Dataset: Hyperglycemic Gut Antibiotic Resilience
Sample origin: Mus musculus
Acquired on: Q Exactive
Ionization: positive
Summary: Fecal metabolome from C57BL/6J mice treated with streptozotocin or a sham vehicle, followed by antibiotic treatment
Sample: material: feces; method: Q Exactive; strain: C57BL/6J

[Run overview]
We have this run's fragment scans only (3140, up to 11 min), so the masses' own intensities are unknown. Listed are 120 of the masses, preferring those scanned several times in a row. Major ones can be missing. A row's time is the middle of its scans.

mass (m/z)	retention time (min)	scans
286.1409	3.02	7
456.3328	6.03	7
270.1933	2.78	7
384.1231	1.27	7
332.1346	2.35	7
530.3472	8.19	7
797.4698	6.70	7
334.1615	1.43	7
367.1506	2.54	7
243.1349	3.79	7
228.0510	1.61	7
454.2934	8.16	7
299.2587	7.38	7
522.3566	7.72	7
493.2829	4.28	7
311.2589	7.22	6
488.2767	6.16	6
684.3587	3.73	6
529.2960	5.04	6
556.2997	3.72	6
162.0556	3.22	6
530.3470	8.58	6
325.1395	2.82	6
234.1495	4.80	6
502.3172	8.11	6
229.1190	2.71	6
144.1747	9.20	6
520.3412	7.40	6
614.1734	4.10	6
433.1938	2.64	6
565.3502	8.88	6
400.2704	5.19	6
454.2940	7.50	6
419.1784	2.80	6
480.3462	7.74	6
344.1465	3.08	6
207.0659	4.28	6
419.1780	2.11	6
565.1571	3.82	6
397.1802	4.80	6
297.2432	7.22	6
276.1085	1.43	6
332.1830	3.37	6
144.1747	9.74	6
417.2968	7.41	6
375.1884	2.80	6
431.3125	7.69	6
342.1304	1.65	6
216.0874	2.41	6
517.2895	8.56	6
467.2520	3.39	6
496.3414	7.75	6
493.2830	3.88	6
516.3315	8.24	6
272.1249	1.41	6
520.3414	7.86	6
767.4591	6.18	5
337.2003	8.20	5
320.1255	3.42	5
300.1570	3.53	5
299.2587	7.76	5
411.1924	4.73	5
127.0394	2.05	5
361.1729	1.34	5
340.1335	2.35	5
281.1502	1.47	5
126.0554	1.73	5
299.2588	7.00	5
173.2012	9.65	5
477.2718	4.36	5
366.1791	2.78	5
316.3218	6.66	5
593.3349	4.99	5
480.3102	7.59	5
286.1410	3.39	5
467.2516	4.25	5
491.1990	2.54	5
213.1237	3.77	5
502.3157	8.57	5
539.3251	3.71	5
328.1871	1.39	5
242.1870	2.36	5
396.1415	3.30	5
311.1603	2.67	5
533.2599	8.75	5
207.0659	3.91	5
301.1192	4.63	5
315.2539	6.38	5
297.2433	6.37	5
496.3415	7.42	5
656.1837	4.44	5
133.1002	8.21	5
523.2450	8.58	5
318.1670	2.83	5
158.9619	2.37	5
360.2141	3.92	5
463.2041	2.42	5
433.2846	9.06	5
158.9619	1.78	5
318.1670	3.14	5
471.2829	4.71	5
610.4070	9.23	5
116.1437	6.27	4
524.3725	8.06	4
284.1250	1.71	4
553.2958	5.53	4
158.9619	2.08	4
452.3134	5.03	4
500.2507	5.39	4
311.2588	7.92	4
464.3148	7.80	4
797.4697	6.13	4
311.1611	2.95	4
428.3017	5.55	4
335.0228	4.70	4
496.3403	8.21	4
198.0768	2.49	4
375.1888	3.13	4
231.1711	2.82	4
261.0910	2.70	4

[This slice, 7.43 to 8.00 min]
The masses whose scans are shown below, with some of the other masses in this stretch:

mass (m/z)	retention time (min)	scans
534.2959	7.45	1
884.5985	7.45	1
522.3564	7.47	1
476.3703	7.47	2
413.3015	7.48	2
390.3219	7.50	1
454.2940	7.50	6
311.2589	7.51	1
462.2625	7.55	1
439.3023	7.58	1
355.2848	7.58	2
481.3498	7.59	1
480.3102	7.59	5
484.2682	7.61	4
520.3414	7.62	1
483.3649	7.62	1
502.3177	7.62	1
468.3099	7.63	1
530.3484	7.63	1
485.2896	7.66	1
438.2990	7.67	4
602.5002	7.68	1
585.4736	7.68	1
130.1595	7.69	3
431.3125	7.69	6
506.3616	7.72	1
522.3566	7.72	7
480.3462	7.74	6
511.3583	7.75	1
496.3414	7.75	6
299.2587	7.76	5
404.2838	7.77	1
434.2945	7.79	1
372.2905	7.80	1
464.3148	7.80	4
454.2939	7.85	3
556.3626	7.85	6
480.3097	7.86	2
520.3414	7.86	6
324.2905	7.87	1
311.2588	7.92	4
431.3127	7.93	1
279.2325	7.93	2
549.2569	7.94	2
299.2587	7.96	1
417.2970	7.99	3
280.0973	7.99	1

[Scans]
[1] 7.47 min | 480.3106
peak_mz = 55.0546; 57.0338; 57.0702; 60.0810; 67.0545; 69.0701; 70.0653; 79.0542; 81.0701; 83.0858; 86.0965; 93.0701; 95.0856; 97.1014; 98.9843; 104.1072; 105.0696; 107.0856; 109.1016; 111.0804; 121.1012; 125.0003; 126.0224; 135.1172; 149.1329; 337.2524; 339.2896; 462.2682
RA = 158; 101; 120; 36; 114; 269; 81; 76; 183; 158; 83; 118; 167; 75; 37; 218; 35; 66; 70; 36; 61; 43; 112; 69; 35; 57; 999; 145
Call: Lipid: LPE 18:1 (C23H46NO7P, [M+H]+). The chain is known only by its carbons and double bonds.
Peak assignments: 55.0546 C4H7+; 57.0338 C3H5O+; 57.0702 C4H9+; 67.0545 C5H7+; 69.0701 C5H9+; 70.0653 C4H8N+; 79.0542 C6H7+; 81.0701 C6H9+; 83.0858 C6H11+; 93.0701 C7H9+; 95.0856 C7H11+; 97.1014 C7H13+; 107.0856 C8H11+; 109.1016 C8H13+; 121.1012 C9H13+; 135.1172 C10H15+; 339.2896 C21H39O3+

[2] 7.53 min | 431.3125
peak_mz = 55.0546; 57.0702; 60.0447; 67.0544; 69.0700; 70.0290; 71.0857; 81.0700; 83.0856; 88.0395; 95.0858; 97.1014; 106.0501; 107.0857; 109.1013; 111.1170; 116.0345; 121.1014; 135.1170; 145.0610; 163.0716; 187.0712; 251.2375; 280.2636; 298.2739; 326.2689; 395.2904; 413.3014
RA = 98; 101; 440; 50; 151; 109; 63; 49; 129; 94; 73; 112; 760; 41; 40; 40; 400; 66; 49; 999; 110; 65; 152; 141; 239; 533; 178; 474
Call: Likely formula C22H42N2O6 ([M+H]+, ion C22H43N2O6+). Class: Carboxylic acids and derivatives.
Peak assignments: 55.0546 C4H7+; 57.0702 C4H9+; 60.0447 C2H6NO+; 67.0544 C5H7+; 69.0700 C5H9+; 70.0290 C3H4NO+; 71.0857 C5H11+; 81.0700 C6H9+; 83.0856 C6H11+; 88.0395 C3H6NO2+; 95.0858 C7H11+; 97.1014 C7H13+; 106.0501 C3H8NO3+; 107.0857 C8H11+; 111.1170 C8H15+; 116.0345 C4H6NO3+; 121.1014 C9H13+; 135.1170 C10H15+; 145.0610 C5H9N2O3+; 163.0716 C5H11N2O4+; 187.0712 C7H11N2O4+; 251.2375 C17H31O+; 280.2636 C18H34NO+; 298.2739 C18H36NO2+; 326.2689 C19H36NO3+; 395.2904 C22H39N2O4+ (loss of 2 H2O); 413.3014 C22H41N2O5+ (loss of H2O)

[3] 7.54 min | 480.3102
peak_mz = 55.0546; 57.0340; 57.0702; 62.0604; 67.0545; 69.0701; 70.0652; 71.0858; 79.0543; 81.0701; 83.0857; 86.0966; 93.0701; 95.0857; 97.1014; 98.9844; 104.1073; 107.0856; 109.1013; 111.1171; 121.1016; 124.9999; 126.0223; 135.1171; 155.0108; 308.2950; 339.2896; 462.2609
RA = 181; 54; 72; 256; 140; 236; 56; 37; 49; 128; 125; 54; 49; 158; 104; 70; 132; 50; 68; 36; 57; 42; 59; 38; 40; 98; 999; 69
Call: Lipid: LPE 18:1 (C23H46NO7P, [M+H]+).
Peak assignments: 55.0546 C4H7+; 57.0340 C3H5O+; 57.0702 C4H9+; 62.0604 C2H8NO+; 67.0545 C5H7+; 69.0701 C5H9+; 70.0652 C4H8N+; 79.0543 C6H7+; 81.0701 C6H9+; 83.0857 C6H11+; 93.0701 C7H9+; 95.0857 C7H11+; 97.1014 C7H13+; 98.9844 H4O4P+; 107.0856 C8H11+; 109.1013 C8H13+; 121.1016 C9H13+; 155.0108 C3H8O5P+; 308.2950 C20H38NO+; 339.2896 C21H39O3+

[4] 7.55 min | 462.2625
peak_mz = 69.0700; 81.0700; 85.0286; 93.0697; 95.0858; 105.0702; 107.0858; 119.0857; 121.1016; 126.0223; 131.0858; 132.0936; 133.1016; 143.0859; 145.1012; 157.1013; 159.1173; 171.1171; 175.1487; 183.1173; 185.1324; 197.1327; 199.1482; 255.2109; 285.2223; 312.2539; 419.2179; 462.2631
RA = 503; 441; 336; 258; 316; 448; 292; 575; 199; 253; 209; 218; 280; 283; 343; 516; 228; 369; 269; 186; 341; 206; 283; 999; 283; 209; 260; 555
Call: Tentative composition C22H41NO7P+. Possibly formed in the source.
Peak assignments: 69.0700 C5H9+; 81.0700 C6H9+; 85.0286 C4H5O2+; 93.0697 C7H9+; 95.0858 C7H11+; 105.0702 C8H9+; 107.0858 C8H11+; 119.0857 C9H11+; 121.1016 C9H13+; 131.0858 C10H11+; 133.1016 C10H13+; 143.0859 C11H11+; 145.1012 C11H13+; 157.1013 C12H13+; 159.1173 C12H15+; 171.1171 C13H15+; 175.1487 C13H19+; 183.1173 C14H15+; 185.1324 C14H17+; 197.1327 C15H17+; 199.1482 C15H19+; 255.2109 C19H27+; 285.2223 C20H29O+; 312.2539 C18H34NO3+; 462.2631 C22H41NO7P+ precursor

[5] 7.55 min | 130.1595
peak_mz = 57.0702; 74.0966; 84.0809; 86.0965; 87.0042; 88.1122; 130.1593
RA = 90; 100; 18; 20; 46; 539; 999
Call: Ion formula C8H20N+; adduct and structure open. Class: Organonitrogen compounds.
Peak assignments: 57.0702 C4H9+ (loss of C4H11N); 74.0966 C4H12N+ (loss of C4H8); 88.1122 C5H14N+ (loss of C3H6); 130.1593 C8H20N+ precursor

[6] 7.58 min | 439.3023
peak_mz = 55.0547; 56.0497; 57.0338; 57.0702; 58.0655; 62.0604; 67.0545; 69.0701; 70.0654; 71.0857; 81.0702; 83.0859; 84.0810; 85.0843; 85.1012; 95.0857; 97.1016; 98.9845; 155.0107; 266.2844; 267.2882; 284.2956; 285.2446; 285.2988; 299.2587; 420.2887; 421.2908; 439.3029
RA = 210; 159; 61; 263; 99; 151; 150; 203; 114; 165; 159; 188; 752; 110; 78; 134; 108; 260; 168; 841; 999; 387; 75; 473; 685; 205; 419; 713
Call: Ion formula C21H45NO6P+; adduct and structure open. Class: Glycerophospholipids. What was isolated is the M+1 isotope of that ion.

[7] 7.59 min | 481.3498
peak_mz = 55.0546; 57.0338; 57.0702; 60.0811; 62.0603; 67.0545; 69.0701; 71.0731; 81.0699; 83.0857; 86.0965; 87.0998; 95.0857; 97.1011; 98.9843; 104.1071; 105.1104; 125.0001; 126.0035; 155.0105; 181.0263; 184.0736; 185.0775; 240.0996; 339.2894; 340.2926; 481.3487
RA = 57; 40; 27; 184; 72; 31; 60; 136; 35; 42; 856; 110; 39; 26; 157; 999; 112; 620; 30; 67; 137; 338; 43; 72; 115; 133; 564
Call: Tentative composition C24H51NO6P+. What was isolated is the M+1 isotope of that ion.

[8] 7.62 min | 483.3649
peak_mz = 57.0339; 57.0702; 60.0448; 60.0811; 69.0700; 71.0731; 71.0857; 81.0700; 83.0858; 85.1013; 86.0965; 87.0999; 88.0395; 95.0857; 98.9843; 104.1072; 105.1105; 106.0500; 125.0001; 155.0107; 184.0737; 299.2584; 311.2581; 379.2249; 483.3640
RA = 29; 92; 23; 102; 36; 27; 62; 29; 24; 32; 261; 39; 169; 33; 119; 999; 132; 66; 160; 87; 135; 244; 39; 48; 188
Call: Probably LPC O-16:0, C24H52NO6P, as [M+H]+. What was isolated is the M+1 isotope of that ion.

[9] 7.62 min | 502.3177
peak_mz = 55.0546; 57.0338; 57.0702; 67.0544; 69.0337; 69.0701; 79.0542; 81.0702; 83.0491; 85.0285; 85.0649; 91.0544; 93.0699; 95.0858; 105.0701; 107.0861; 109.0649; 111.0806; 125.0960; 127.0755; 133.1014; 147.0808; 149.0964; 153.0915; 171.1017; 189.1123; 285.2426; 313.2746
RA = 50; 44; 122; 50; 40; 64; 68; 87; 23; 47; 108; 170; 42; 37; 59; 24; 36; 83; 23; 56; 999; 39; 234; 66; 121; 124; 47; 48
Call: [M+NH4]+ of C29H40O6, probably CCCc1ccc(C2OC(C(O)CO)C3OC(c4ccc(CCC)cc4)OC(CCC)C3O2)cc1. Class: Benzene and substituted derivatives.
Peak assignments: 55.0546 C4H7+; 57.0338 C3H5O+; 57.0702 C4H9+; 67.0544 C5H7+; 69.0701 C5H9+; 79.0542 C6H7+; 81.0702 C6H9+; 85.0285 C4H5O2+; 85.0649 C5H9O+; 91.0544 C7H7+ benzyl/tropylium; 93.0699 C7H9+; 105.0701 C8H9+; 111.0806 C7H11O+; 127.0755 C7H11O2+; 133.1014 C10H13+; 149.0964 C10H13O+; 153.0915 C9H13O2+; 171.1017 C9H15O3+; 189.1123 C9H17O4+; 285.2426 C17H33O3+; 313.2746 C19H37O3+
Structure candidates for C29H40O6 [M+NH4]+, most likely first: CCCc1ccc(C2OC(C(O)CO)C3OC(c4ccc(CCC)cc4)OC(CCC)C3O2)cc1, p=0.80; other, p=0.20

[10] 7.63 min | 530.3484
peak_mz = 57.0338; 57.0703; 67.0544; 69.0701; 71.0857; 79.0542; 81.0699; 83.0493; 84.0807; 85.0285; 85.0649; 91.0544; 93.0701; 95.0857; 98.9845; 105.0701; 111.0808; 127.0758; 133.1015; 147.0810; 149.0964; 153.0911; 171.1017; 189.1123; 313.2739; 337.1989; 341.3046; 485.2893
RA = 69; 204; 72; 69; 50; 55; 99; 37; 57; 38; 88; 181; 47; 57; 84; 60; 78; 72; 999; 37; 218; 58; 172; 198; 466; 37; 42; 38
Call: Likely formula C31H44O6 ([M+NH4]+, ion C31H48NO6+). Class: Benzene and substituted derivatives.
Peak assignments: 57.0338 C3H5O+; 57.0703 C4H9+; 67.0544 C5H7+; 69.0701 C5H9+; 71.0857 C5H11+; 79.0542 C6H7+; 81.0699 C6H9+; 85.0649 C5H9O+; 91.0544 C7H7+; 93.0701 C7H9+; 95.0857 C7H11+; 105.0701 C8H9+; 111.0808 C7H11O+; 127.0758 C7H11O2+; 133.1015 C10H13+; 149.0964 C10H13O+; 153.0911 C9H13O2+; 171.1017 C9H15O3+; 189.1123 C9H17O4+; 313.2739 C19H37O3+; 341.3046 C21H41O3+

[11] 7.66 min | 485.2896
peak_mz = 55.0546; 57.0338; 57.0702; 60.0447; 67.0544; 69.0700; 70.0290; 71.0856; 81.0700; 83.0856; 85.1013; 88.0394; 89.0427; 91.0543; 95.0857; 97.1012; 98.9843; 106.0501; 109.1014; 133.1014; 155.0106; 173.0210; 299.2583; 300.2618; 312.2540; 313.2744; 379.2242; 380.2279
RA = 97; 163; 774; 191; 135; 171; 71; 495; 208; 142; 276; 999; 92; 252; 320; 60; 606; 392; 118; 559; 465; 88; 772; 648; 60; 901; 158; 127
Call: Tentative composition C22H46O9P+.
Peak assignments: 55.0546 C4H7+; 57.0338 C3H5O+; 57.0702 C4H9+; 67.0544 C5H7+; 69.0700 C5H9+; 71.0856 C5H11+; 81.0700 C6H9+; 83.0856 C6H11+; 85.1013 C6H13+; 91.0543 C7H7+; 95.0857 C7H11+; 97.1012 C7H13+; 98.9843 H4O4P+; 109.1014 C8H13+; 133.1014 C10H13+; 155.0106 C3H8O5P+; 173.0210 C3H10O6P+; 299.2583 C18H35O3+; 313.2744 C19H37O3+; 379.2242 C18H36O6P+

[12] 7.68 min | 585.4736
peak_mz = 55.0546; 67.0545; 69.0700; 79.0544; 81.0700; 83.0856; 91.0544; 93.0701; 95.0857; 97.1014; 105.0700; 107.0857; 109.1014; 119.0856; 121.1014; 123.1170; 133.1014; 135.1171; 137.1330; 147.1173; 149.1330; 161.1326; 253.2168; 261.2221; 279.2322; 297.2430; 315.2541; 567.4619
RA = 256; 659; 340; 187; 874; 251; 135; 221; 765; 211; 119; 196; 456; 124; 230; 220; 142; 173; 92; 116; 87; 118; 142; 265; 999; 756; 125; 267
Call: Tentative composition C34H65O7+.
Peak assignments: 55.0546 C4H7+; 67.0545 C5H7+; 69.0700 C5H9+; 79.0544 C6H7+; 81.0700 C6H9+; 83.0856 C6H11+; 91.0544 C7H7+; 93.0701 C7H9+; 95.0857 C7H11+; 97.1014 C7H13+; 105.0700 C8H9+; 107.0857 C8H11+; 109.1014 C8H13+; 119.0856 C9H11+; 121.1014 C9H13+; 123.1170 C9H15+; 133.1014 C10H13+; 135.1171 C10H15+; 137.1330 C10H17+; 147.1173 C11H15+; 149.1330 C11H17+; 161.1326 C12H17+; 253.2168 C16H29O2+; 261.2221 C18H29O+; 279.2322 C18H31O2+; 297.2430 C18H33O3+; 315.2541 C18H35O4+; 567.4619 C34H63O6+ (loss of H2O)

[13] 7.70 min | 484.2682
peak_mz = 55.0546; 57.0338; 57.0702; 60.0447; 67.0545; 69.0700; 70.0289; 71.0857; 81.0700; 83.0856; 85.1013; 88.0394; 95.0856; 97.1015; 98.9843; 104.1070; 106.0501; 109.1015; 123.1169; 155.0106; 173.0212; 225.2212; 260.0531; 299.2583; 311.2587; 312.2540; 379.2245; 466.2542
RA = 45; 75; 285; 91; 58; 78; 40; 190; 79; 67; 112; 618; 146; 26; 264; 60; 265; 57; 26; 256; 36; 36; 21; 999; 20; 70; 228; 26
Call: A weak lead: LPS 15:0, C21H42NO9P, [M+H]+.
Peak assignments: 55.0546 C4H7+; 57.0338 C3H5O+; 57.0702 C4H9+; 60.0447 C2H6NO+; 67.0545 C5H7+; 69.0700 C5H9+; 71.0857 C5H11+; 81.0700 C6H9+; 83.0856 C6H11+; 85.1013 C6H13+; 88.0394 C3H6NO2+; 95.0856 C7H11+; 98.9843 H4O4P+; 104.1070 C5H14NO+; 106.0501 C3H8NO3+; 109.1015 C8H13+; 155.0106 C3H8O5P+; 299.2583 C18H35O3+; 312.2540 C18H34NO3+; 379.2245 C18H36O6P+

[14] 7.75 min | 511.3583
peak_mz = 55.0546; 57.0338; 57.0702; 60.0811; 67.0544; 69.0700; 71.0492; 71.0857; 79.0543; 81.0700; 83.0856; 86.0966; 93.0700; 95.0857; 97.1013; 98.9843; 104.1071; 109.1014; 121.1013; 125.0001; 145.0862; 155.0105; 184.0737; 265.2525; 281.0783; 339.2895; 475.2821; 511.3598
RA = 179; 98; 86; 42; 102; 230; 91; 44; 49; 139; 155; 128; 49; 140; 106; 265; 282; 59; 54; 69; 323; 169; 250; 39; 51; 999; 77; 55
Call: Low-mass fragments fit 145.0862 C7H13O3+, 121.1013 C9H13+, 109.1014 C8H13+, 104.1071 C5H14NO+, 97.1013 C7H13+, 95.0857 C7H11+, 86.0966 C5H12N+, 83.0856 C6H11+, 81.0700 C6H9+, 71.0492 C4H7O+, 69.0700 C5H9+, 67.0544 C5H7+, 57.0702 C4H9+, 57.0338 C3H5O+, 55.0546 C4H7+. Possible markers: 104.1071 (choline).

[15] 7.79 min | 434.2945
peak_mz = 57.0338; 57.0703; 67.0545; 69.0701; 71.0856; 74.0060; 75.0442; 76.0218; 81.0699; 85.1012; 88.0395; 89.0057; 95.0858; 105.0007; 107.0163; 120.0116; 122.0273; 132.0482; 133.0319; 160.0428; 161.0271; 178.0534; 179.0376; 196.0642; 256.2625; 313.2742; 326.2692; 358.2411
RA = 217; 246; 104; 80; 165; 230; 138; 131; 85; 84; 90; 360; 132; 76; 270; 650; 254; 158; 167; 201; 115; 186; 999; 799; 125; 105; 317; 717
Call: Tentatively CCCCCCCCCCCCCCCC(=O)NC(CSCC(O)CO)C(=O)O or a related isomer (C22H43NO5S, [M+H]+). Class: Carboxylic acids and derivatives.
Peak assignments: 57.0338 C3H5O+; 57.0703 C4H9+; 67.0545 C5H7+; 69.0701 C5H9+; 71.0856 C5H11+; 74.0060 C2H4NS+; 75.0442 C3H7O2+; 76.0218 C2H6NS+; 81.0699 C6H9+; 85.1012 C6H13+; 88.0395 C3H6NO2+; 89.0057 C3H5OS+; 95.0858 C7H11+; 105.0007 C3H5O2S+; 107.0163 C3H7O2S+; 120.0116 C3H6NO2S+; 122.0273 C3H8NO2S+; 132.0482 C5H10NOS+; 133.0319 C5H9O2S+; 160.0428 C6H10NO2S+; 161.0271 C6H9O3S+; 178.0534 C6H12NO3S+; 179.0376 C6H11O4S+; 196.0642 C6H14NO4S+; 313.2742 C19H37O3+; 326.2692 C19H36NO3+; 358.2411 C19H36NO3S+ (loss of C3H8O2)

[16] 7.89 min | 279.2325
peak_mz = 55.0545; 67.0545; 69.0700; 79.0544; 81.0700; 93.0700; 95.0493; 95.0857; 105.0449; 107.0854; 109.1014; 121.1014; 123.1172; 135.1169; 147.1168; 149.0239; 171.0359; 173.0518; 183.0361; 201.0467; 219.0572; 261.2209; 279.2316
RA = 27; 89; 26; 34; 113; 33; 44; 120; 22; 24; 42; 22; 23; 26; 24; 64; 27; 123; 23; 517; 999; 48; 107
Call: Ion formula C18H31O2+; adduct and structure open.

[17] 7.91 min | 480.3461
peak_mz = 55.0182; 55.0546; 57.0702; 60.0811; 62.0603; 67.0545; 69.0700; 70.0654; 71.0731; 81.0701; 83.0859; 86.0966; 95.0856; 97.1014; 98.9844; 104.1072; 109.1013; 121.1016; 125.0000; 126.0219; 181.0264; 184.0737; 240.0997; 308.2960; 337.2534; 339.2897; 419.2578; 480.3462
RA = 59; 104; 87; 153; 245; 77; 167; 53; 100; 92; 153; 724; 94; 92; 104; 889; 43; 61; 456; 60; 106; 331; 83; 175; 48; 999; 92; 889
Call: Probably LPC O-16:1, C24H50NO6P, as [M+H]+.
Peak assignments: 55.0182 C3H3O+; 55.0546 C4H7+; 57.0702 C4H9+; 60.0811 C3H10N+; 62.0603 C2H8NO+; 67.0545 C5H7+; 69.0700 C5H9+; 70.0654 C4H8N+; 81.0701 C6H9+; 83.0859 C6H11+; 86.0966 C5H12N+; 95.0856 C7H11+; 97.1014 C7H13+; 98.9844 H4O4P+; 104.1072 C5H14NO+; 109.1013 C8H13+; 121.1016 C9H13+; 125.0000 C2H6O4P+; 181.0264 C5H10O5P+; 184.0737 C5H15NO4P+; 240.0997 C8H19NO5P+; 308.2960 C20H38NO+; 339.2897 C21H39O3+; 480.3462 C24H51NO6P+ precursor

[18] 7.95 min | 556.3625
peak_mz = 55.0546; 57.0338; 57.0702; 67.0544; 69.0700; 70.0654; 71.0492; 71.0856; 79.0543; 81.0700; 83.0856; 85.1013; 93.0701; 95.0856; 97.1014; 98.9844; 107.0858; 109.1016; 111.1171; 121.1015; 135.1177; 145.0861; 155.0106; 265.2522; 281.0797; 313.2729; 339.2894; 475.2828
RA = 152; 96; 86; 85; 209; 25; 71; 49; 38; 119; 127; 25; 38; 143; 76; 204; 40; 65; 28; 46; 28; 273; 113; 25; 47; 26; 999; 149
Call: Probably LPG 20:1, C26H51O9P, as [M+NH4]+.
Peak assignments: 55.0546 C4H7+; 57.0338 C3H5O+; 57.0702 C4H9+; 67.0544 C5H7+; 69.0700 C5H9+; 71.0492 C4H7O+; 71.0856 C5H11+; 81.0700 C6H9+; 83.0856 C6H11+; 95.0856 C7H11+; 97.1014 C7H13+; 98.9844 H4O4P+; 107.0858 C8H11+; 109.1016 C8H13+; 121.1015 C9H13+; 145.0861 C7H13O3+; 155.0106 C3H8O5P+; 281.0797 C10H18O7P+; 339.2894 C21H39O3+; 475.2828 C24H44O7P+

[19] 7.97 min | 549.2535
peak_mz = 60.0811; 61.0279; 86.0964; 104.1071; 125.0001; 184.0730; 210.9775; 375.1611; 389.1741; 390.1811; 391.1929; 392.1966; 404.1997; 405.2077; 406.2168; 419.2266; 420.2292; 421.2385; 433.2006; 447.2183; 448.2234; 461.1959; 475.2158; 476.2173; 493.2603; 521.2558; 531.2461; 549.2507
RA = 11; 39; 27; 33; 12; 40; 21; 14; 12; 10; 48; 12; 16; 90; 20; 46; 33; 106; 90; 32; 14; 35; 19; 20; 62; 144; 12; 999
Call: Low-mass fragments fit 104.1071 C5H14NO+, 86.0964 C5H12N+, 61.0279 C2H5O2+, 60.0811 C3H10N+. Possible markers: 104.1071 (choline).

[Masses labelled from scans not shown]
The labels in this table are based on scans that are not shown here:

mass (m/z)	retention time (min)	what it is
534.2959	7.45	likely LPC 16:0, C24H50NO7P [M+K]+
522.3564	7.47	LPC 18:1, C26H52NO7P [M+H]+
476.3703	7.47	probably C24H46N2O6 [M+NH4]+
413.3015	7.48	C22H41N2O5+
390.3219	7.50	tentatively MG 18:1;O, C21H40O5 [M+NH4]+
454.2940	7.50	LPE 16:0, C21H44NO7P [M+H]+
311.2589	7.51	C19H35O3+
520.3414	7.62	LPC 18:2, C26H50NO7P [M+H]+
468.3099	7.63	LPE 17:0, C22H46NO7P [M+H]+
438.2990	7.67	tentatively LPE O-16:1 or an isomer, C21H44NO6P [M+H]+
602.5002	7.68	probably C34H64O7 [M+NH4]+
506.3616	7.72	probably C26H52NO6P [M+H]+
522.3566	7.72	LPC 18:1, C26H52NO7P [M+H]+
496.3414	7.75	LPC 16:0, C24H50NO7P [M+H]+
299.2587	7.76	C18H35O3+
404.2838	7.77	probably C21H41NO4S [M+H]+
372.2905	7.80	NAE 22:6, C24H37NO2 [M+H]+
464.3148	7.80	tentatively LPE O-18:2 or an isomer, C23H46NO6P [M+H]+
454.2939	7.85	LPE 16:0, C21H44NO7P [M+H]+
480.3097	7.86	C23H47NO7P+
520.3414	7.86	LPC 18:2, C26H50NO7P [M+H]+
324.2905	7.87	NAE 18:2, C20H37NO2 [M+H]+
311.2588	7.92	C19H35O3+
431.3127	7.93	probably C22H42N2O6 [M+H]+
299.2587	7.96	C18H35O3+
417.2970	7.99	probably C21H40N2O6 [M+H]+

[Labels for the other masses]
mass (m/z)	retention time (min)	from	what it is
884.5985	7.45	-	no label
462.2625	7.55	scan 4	tentatively C22H41NO7P+
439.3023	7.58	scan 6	perhaps an isotope peak of C21H45NO6P+
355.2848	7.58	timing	probably [M+H-H2O]+ of the molecule that gives 390.3219 (tentatively MG 18:1;O)
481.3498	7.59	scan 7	perhaps an isotope peak of C24H51NO6P+
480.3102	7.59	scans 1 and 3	LPE 18:1, C23H46NO7P [M+H]+
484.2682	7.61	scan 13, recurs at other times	tentatively LPS 15:0, C21H42NO9P [M+H]+ (perhaps background, or a peak's tail)
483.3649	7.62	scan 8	perhaps an isotope peak of C24H53NO6P+
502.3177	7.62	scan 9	likely CCCc1ccc(C2OC(C(O)CO)C3OC(c4ccc(CCC)cc4)OC(CCC)C3O2)cc1, C29H40O6 [M+NH4]+
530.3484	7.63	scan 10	probably C31H44O6 [M+NH4]+
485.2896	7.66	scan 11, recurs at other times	tentatively C22H46O9P+ (perhaps background, or a peak's tail)
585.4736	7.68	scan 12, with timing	probably [M+H]+ of the molecule that gives 602.5002 (C34H64O7)
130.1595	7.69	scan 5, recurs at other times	C8H20N+ (perhaps background, or a peak's tail)
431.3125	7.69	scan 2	probably C22H42N2O6 [M+H]+
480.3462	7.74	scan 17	likely LPC O-16:1, C24H50NO6P [M+H]+
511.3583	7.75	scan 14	no label
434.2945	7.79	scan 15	tentatively CCCCCCCCCCCCCCCC(=O)NC(CSCC(O)CO)C(=O)O or an isomer, C22H43NO5S [M+H]+
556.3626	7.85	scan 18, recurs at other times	likely LPG 20:1, C26H51O9P [M+NH4]+ (perhaps background, or a peak's tail)
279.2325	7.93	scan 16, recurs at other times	probably C18H31O2+ (perhaps background, or a peak's tail)
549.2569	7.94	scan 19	no label
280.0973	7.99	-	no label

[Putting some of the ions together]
- At 7.50 min, 2 masses probably come from one molecule, tentatively MG 18:1;O (C21H40O5): 390.3219 [M+NH4]+ and 355.2848 [M+H-H2O]+.
- At 7.68 min, 2 masses probably come from one molecule, C34H64O7: 602.5002 [M+NH4]+ and 585.4736 [M+H]+.